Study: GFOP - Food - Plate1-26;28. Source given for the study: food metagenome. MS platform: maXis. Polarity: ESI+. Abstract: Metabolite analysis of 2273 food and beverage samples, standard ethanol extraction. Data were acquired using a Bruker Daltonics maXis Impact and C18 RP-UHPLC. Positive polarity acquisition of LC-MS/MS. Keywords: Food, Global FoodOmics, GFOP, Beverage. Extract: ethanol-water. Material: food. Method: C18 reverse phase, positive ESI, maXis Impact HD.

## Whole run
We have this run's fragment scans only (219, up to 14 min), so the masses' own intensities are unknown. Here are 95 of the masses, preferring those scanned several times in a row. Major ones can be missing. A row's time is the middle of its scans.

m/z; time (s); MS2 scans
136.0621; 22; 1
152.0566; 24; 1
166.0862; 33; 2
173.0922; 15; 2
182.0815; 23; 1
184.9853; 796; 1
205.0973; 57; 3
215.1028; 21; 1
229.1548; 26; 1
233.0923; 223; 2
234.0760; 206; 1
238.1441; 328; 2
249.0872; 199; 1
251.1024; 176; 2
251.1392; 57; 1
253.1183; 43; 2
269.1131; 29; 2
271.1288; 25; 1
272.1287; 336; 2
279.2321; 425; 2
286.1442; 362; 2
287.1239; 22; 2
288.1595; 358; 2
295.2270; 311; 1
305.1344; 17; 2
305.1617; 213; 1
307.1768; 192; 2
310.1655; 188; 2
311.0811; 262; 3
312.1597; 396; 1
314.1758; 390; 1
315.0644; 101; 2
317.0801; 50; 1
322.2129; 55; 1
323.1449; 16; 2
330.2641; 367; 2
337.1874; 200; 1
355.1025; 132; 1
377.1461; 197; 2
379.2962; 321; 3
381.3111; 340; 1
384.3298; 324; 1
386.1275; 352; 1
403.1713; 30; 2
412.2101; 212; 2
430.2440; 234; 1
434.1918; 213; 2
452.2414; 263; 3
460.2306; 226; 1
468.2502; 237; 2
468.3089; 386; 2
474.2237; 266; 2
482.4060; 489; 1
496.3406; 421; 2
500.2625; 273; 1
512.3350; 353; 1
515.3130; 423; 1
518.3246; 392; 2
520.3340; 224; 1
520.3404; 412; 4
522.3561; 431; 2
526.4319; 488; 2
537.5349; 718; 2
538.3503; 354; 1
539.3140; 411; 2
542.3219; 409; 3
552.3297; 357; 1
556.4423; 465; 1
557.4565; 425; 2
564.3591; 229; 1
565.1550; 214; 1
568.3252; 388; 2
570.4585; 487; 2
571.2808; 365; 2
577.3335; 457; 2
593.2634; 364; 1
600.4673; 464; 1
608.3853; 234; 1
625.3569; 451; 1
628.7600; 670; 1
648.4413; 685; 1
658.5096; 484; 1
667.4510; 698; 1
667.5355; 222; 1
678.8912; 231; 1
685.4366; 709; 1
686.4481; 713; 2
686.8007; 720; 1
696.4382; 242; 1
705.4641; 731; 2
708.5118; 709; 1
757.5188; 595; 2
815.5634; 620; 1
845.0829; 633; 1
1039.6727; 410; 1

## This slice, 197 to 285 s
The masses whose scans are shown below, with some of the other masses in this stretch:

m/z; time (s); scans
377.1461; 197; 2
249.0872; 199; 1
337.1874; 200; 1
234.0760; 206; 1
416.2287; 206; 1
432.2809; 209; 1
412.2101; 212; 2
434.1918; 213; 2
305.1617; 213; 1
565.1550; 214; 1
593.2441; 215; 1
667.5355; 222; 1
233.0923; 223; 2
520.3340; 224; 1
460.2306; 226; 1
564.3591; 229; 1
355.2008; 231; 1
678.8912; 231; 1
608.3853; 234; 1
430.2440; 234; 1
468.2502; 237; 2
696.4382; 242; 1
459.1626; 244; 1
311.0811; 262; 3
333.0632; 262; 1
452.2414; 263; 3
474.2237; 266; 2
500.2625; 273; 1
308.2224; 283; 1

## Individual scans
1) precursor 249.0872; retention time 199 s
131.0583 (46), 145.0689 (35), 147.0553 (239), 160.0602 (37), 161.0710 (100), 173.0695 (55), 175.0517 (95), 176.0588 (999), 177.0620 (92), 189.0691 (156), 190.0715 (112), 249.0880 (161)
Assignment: C12H13N2O4+; most likely C12H12N2O4 as [M+H]+. No structure assigned.
Fragment ions:
  147.0553: C8H7N2O+ (loss of C4H6O3)
  161.0710: C9H9N2O+ (loss of C3H4O3)
  176.0588: C9H8N2O2+•
  249.0880: C12H13N2O4+ precursor

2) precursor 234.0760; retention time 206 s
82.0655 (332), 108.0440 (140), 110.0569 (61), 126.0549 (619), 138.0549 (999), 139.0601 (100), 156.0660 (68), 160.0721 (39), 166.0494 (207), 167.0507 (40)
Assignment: Ion formula probably C12H12NO4+.
Fragment ions:
  82.0655: C5H8N+ (loss of C7H4O4)
  108.0440: C6H6NO+ (loss of C6H6O3)
  126.0549: C6H8NO2+ (loss of C6H4O2)
  138.0549: C7H8NO2+ (loss of C5H4O2)
  166.0494: C8H8NO3+ (loss of C4H4O)

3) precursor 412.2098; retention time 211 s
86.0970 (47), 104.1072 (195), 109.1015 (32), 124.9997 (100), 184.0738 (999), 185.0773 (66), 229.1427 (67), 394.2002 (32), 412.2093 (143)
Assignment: Tentatively the lipid LPC 9:1;O (C17H34NO8P, [M+H]+).
Fragment ions:
  86.0970: C5H12N+
  104.1072: C5H14NO+
  124.9997: C2H6O4P+
  184.0738: C5H15NO4P+
  229.1427: C12H21O4+ (loss of C5H14NO4P)
  412.2093: C17H35NO8P+ precursor

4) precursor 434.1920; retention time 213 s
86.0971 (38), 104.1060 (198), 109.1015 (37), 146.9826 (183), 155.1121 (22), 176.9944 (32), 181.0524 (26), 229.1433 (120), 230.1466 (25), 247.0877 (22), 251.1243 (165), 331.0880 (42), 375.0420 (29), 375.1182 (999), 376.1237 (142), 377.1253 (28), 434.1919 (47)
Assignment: Comes out with scan 3, and the two masses fit one molecule, C17H34NO8P, as [M+H]+ there and [M+Na]+ here. The ion is then C17H34NNaO8P+.
Fragment ions:
  146.9826: C2H5NaO4P+
  229.1433: C12H21O4+
  375.1182: C14H25NaO8P+ (loss of C3H9N)
  434.1919: C17H34NNaO8P+ precursor

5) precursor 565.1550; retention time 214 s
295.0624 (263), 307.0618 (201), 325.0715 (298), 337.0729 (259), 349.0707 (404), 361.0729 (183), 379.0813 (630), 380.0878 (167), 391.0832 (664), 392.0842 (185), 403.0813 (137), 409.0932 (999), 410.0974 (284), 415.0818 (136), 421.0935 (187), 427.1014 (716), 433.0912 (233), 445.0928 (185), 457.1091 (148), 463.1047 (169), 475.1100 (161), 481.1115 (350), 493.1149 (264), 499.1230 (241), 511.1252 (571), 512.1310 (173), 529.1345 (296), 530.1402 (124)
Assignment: [M+H]+, C26H28O14, O=c1cc(-c2ccc(O)cc2)oc2c(C3OC(CO)C(O)C(O)C3O)c(O)c(C3OCC(O)C(O)C3O)c(O)c12, Isoschaftoside [level 2] Alternative with the same formula: Schaftoside (O=c1cc(-c2ccc(O)cc2)oc2c(C3OCC(O)C(O)C3O)c(O)c(C3OC(CO)C(O)C(O)C3O)c(O)c12).
Fragment ions:
  325.0715: C18H13O6+
  403.0813: C23H15O7+
  415.0818: C24H15O7+
  421.0935: C23H17O8+
  427.1014: C22H19O9+ (loss of C4H10O5)
  433.0912: C24H17O8+
  445.0928: C25H17O8+
  493.1149: C26H21O10+
  499.1230: C25H23O11+
  511.1252: C26H23O11+ (loss of 3 H2O)
  529.1345: C26H25O12+ (loss of 2 H2O)

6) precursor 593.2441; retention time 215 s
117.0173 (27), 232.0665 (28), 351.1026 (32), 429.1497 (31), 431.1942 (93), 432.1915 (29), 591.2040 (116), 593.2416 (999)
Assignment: Ion formula probably C26H41O15+. This ion alone may not settle the call.

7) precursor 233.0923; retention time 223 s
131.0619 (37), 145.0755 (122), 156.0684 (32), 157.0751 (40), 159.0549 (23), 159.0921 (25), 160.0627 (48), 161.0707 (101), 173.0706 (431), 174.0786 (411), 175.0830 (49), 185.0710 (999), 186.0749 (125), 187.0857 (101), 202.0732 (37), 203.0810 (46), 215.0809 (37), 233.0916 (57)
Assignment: C12H13N2O3+; most likely C12H12N2O3 as [M+H]+. No structure assigned.
Fragment ions:
  145.0755: C9H9N2+ (loss of C3H4O3)
  161.0707: C9H9N2O+ (loss of C3H4O2)
  173.0706: C10H9N2O+ (loss of C2H4O2)
  174.0786: C10H10N2O+•
  185.0710: C11H9N2O+ (loss of CH4O2)
  203.0810: C11H11N2O2+ (loss of CH2O)
  233.0916: C12H13N2O3+ precursor

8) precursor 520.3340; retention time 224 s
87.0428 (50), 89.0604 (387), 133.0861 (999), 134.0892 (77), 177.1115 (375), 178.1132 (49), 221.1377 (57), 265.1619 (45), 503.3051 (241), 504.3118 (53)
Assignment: C22H46O12, seen as [M+NH4]+; assigned to undecaethylene glycol, OCCOCCOCCOCCOCCOCCOCCOCCOCCOCCOCCO.
Candidates for C22H46O12 [M+NH4]+, with the chance of each:
  undecaethylene glycol, OCCOCCOCCOCCOCCOCCOCCOCCOCCOCCOCCO 0.94
  none of these 0.06
Fragment ions:
  89.0604: C4H9O2+
  133.0861: C6H13O3+
  177.1115: C8H17O4+
  221.1377: C10H21O5+
  503.3051: C22H47O12+ (loss of NH3)

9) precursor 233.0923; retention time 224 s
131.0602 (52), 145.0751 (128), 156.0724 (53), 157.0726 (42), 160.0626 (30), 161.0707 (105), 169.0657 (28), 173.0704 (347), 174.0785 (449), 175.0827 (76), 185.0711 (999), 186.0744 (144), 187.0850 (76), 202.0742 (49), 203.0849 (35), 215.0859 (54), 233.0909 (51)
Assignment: C12H13N2O3+; most likely C12H12N2O3 as [M+H]+. No structure assigned.
Fragment ions:
  131.0602: C8H7N2+ (loss of C4H6O3)
  161.0707: C9H9N2O+ (loss of C3H4O2)
  173.0704: C10H9N2O+ (loss of C2H4O2)
  174.0785: C10H10N2O+•
  185.0711: C11H9N2O+ (loss of CH4O2)
  233.0909: C12H13N2O3+ precursor

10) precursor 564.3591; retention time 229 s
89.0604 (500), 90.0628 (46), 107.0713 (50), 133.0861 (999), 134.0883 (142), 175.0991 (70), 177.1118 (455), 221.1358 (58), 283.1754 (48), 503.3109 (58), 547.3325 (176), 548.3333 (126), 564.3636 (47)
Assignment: C24H50O13, seen as [M+NH4]+; assigned to dodecaethylene glycol, OCCOCCOCCOCCOCCOCCOCCOCCOCCOCCOCCOCCO. Likely class: Organooxygen compounds.
Candidates for C24H50O13 [M+NH4]+, with the chance of each:
  dodecaethylene glycol, OCCOCCOCCOCCOCCOCCOCCOCCOCCOCCOCCOCCO 0.94
  none of these 0.06
Fragment ions:
  89.0604: C4H9O2+
  107.0713: C4H11O3+
  133.0861: C6H13O3+
  177.1118: C8H17O4+
  283.1754: C12H27O7+
  547.3325: C24H51O13+ (loss of NH3)
  564.3636: C24H54NO13+ precursor

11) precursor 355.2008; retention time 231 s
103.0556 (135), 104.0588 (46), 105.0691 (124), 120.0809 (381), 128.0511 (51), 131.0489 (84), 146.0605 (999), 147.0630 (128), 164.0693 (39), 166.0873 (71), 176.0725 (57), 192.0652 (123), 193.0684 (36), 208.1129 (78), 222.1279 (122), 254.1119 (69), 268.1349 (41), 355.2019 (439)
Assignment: Composition C21H27N2O3+; not identified further.
Fragment ions:
  105.0691: C8H9+
  120.0809: C8H10N+
  131.0489: C9H7O+
  146.0605: C9H8NO+
  166.0873: C9H12NO2+ (loss of C12H15NO)
  192.0652: C10H10NO3+ (loss of C11H17N)
  208.1129: C15H14N+ (loss of C6H13NO3)
  222.1279: C16H16N+ (loss of C5H11NO3)
  355.2019: C21H27N2O3+ precursor

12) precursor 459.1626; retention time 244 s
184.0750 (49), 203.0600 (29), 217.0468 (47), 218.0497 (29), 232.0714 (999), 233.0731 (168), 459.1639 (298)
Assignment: C22H28NaO9+; most likely C22H28O9 as [M+Na]+. No structure assigned.
Candidates for C22H28O9 [M+Na]+, with the chance of each:
  COc1cc(C(O)C(CO)Oc2c(OC)cc(C=CCO)cc2OC)cc(OC)c1O 0.49
  none of these 0.51
Fragment ions:
  217.0468: C10H10NaO4+
  232.0714: C11H13NaO4+•
  459.1639: C22H28NaO9+ precursor

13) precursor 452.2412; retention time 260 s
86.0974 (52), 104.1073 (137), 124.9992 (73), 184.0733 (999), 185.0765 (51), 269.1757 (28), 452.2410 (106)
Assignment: Tentatively the lipid LPC 12:2;O (C20H38NO8P, [M+H]+).
Fragment ions:
  86.0974: C5H12N+
  104.1073: C5H14NO+
  124.9992: C2H6O4P+
  184.0733: C5H15NO4P+
  452.2410: C20H39NO8P+ precursor

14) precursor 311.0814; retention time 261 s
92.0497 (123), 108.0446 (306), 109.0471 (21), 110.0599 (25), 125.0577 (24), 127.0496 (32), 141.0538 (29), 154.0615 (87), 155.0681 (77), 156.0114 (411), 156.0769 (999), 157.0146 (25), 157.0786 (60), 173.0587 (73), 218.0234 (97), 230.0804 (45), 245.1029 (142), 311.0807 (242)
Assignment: [M+H]+ of C12H14N4O4S, probably Sulfadimethoxine, COc1cc(NS(=O)(=O)c2ccc(N)cc2)nc(OC)n1.
Candidates for C12H14N4O4S [M+H]+, with the chance of each:
  Sulfadimethoxine, COc1cc(NS(=O)(=O)c2ccc(N)cc2)nc(OC)n1 0.79
  sulphamoprine, COc1cc(OC)nc(NS(=O)(=O)c2ccc(N)cc2)n1 0.09
  Sulfadoxine, COc1ncnc(NS(=O)(=O)c2ccc(N)cc2)c1OC 0.05
  none of these 0.07
Fragment ions:
  92.0497: C6H6N+
  108.0446: C6H6NO+
  154.0615: C6H8N3O2+ (loss of C6H7NO2S)
  156.0114: C6H6NO2S+ (loss of C6H9N3O2)
  156.0769: C6H10N3O2+ (loss of C6H5NO2S)
  218.0234: C6H8N3O4S+ (loss of C6H7N)
  245.1029: C12H13N4O2+ (loss of H2O2S)
  311.0807: C12H15N4O4S+ precursor

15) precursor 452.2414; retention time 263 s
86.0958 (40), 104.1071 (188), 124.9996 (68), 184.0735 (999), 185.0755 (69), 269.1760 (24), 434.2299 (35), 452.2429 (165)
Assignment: Tentatively the lipid LPC 12:2;O (C20H38NO8P, [M+H]+).
Fragment ions:
  86.0958: C5H12N+
  104.1071: C5H14NO+
  124.9996: C2H6O4P+
  184.0735: C5H15NO4P+
  452.2429: C20H39NO8P+ precursor

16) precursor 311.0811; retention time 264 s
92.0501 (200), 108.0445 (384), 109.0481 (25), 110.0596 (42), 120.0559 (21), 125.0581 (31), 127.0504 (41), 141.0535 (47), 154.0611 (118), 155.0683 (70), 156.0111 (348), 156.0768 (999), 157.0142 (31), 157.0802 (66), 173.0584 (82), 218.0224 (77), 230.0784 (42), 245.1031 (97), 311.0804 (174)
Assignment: [M+H]+ of C12H14N4O4S, probably Sulfadimethoxine, COc1cc(NS(=O)(=O)c2ccc(N)cc2)nc(OC)n1.
Candidates for C12H14N4O4S [M+H]+, with the chance of each:
  Sulfadimethoxine, COc1cc(NS(=O)(=O)c2ccc(N)cc2)nc(OC)n1 0.79
  sulphamoprine, COc1cc(OC)nc(NS(=O)(=O)c2ccc(N)cc2)n1 0.09
  Sulfadoxine, COc1ncnc(NS(=O)(=O)c2ccc(N)cc2)c1OC 0.05
  none of these 0.07
Fragment ions:
  92.0501: C6H6N+
  108.0445: C6H6NO+
  110.0596: C6H8NO+
  127.0504: C5H7N2O2+ (loss of C7H8N2O2S)
  154.0611: C6H8N3O2+ (loss of C6H7NO2S)
  156.0111: C6H6NO2S+ (loss of C6H9N3O2)
  156.0768: C6H10N3O2+ (loss of C6H5NO2S)
  218.0224: C6H8N3O4S+ (loss of C6H7N)
  245.1031: C12H13N4O2+ (loss of H2O2S)
  311.0804: C12H15N4O4S+ precursor

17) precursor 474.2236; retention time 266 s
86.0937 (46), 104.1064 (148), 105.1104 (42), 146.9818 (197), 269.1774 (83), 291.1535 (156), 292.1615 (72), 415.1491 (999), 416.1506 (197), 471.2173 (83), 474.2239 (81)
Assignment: Comes out with scan 13, and together they fit one molecule, C20H38NO8P, as [M+H]+ there and [M+Na]+ here. Tentatively the lipid LPC 12:2;O (C20H38NO8P, [M+Na]+). This ion alone may not settle the call.
Fragment ions:
  104.1064: C5H14NO+
  146.9818: C2H5NaO4P+
  415.1491: C17H29NaO8P+ (loss of C3H9N)
  474.2239: C20H38NNaO8P+ precursor

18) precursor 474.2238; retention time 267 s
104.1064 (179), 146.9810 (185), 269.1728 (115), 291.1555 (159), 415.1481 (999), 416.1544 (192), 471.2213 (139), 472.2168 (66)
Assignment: Appears at about the same time as scan 13, and the two masses fit one molecule, C20H38NO8P, as [M+H]+ there and [M+Na]+ here. Tentatively the lipid LPC 12:2;O (C20H38NO8P, [M+Na]+). This ion alone may not settle the call.
Fragment ions:
  104.1064: C5H14NO+
  146.9810: C2H5NaO4P+
  269.1728: C13H26NaO4+
  415.1481: C17H29NaO8P+ (loss of C3H9N)

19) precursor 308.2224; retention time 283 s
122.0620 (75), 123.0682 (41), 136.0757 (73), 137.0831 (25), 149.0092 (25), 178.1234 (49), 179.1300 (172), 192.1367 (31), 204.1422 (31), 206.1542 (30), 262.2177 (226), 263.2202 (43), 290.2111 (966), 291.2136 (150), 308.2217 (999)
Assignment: C18H30NO3+; most likely C18H29NO3 as [M+H]+. No structure assigned.
Fragment ions:
  136.0757: C8H10NO+ (loss of C10H20O2)
  178.1234: C11H16NO+ (loss of C7H14O2)
  179.1300: C11H17NO+•
  262.2177: C17H28NO+ (loss of CH2O2)
  290.2111: C18H28NO2+ (loss of H2O)
  308.2217: C18H30NO3+ precursor

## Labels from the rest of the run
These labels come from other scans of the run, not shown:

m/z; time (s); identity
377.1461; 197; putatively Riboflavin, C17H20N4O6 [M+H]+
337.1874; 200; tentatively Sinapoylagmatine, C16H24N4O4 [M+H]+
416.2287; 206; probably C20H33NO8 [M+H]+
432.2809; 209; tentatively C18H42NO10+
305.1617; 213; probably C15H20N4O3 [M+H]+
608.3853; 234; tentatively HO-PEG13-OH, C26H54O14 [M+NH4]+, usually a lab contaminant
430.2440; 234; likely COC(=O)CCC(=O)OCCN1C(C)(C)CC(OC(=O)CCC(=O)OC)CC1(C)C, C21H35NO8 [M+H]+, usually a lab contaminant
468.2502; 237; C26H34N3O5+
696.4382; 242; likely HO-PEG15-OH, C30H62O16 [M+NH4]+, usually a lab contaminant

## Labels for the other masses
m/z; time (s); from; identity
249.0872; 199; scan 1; probably C12H12N2O4 [M+H]+
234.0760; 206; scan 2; tentatively C12H12NO4+
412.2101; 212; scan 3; tentatively LPC 9:1;O, C17H34NO8P [M+H]+
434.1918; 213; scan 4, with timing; probably [M+Na]+ of the molecule that gives 412.2101 (tentatively LPC 9:1;O)
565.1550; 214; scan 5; putatively Isoschaftoside or an isomer, C26H28O14 [M+H]+
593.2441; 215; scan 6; tentatively C26H41O15+
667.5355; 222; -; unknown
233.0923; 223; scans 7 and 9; probably C12H12N2O3 [M+H]+
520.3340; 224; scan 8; undecaethylene glycol, C22H46O12 [M+NH4]+, usually a lab contaminant
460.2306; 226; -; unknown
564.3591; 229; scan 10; dodecaethylene glycol, C24H50O13 [M+NH4]+, usually a lab contaminant
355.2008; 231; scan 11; C21H27N2O3+
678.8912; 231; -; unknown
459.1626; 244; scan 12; probably C22H28O9 [M+Na]+
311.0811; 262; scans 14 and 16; likely Sulfadimethoxine, C12H14N4O4S [M+H]+, often an added standard
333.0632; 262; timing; probably [M+Na]+ of the molecule that gives 311.0811 (likely Sulfadimethoxine), often an added standard
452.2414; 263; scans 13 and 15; tentatively LPC 12:2;O, C20H38NO8P [M+H]+
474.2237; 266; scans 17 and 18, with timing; probably [M+Na]+ of the molecule that gives 452.2414 (tentatively LPC 12:2;O)
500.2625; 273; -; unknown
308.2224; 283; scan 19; probably C18H29NO3 [M+H]+

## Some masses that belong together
- At 212 s, 2 masses probably come from one molecule, tentatively LPC 9:1;O (C17H34NO8P): 412.2101 [M+H]+ and 434.1918 [M+Na]+.
- At 262 s, 2 masses probably come from one molecule, likely Sulfadimethoxine (C12H14N4O4S), often an added standard: 311.0811 [M+H]+ and 333.0632 [M+Na]+.
- At 263 s, 2 masses probably come from one molecule, tentatively LPC 12:2;O (C20H38NO8P): 452.2414 [M+H]+ and 474.2237 [M+Na]+.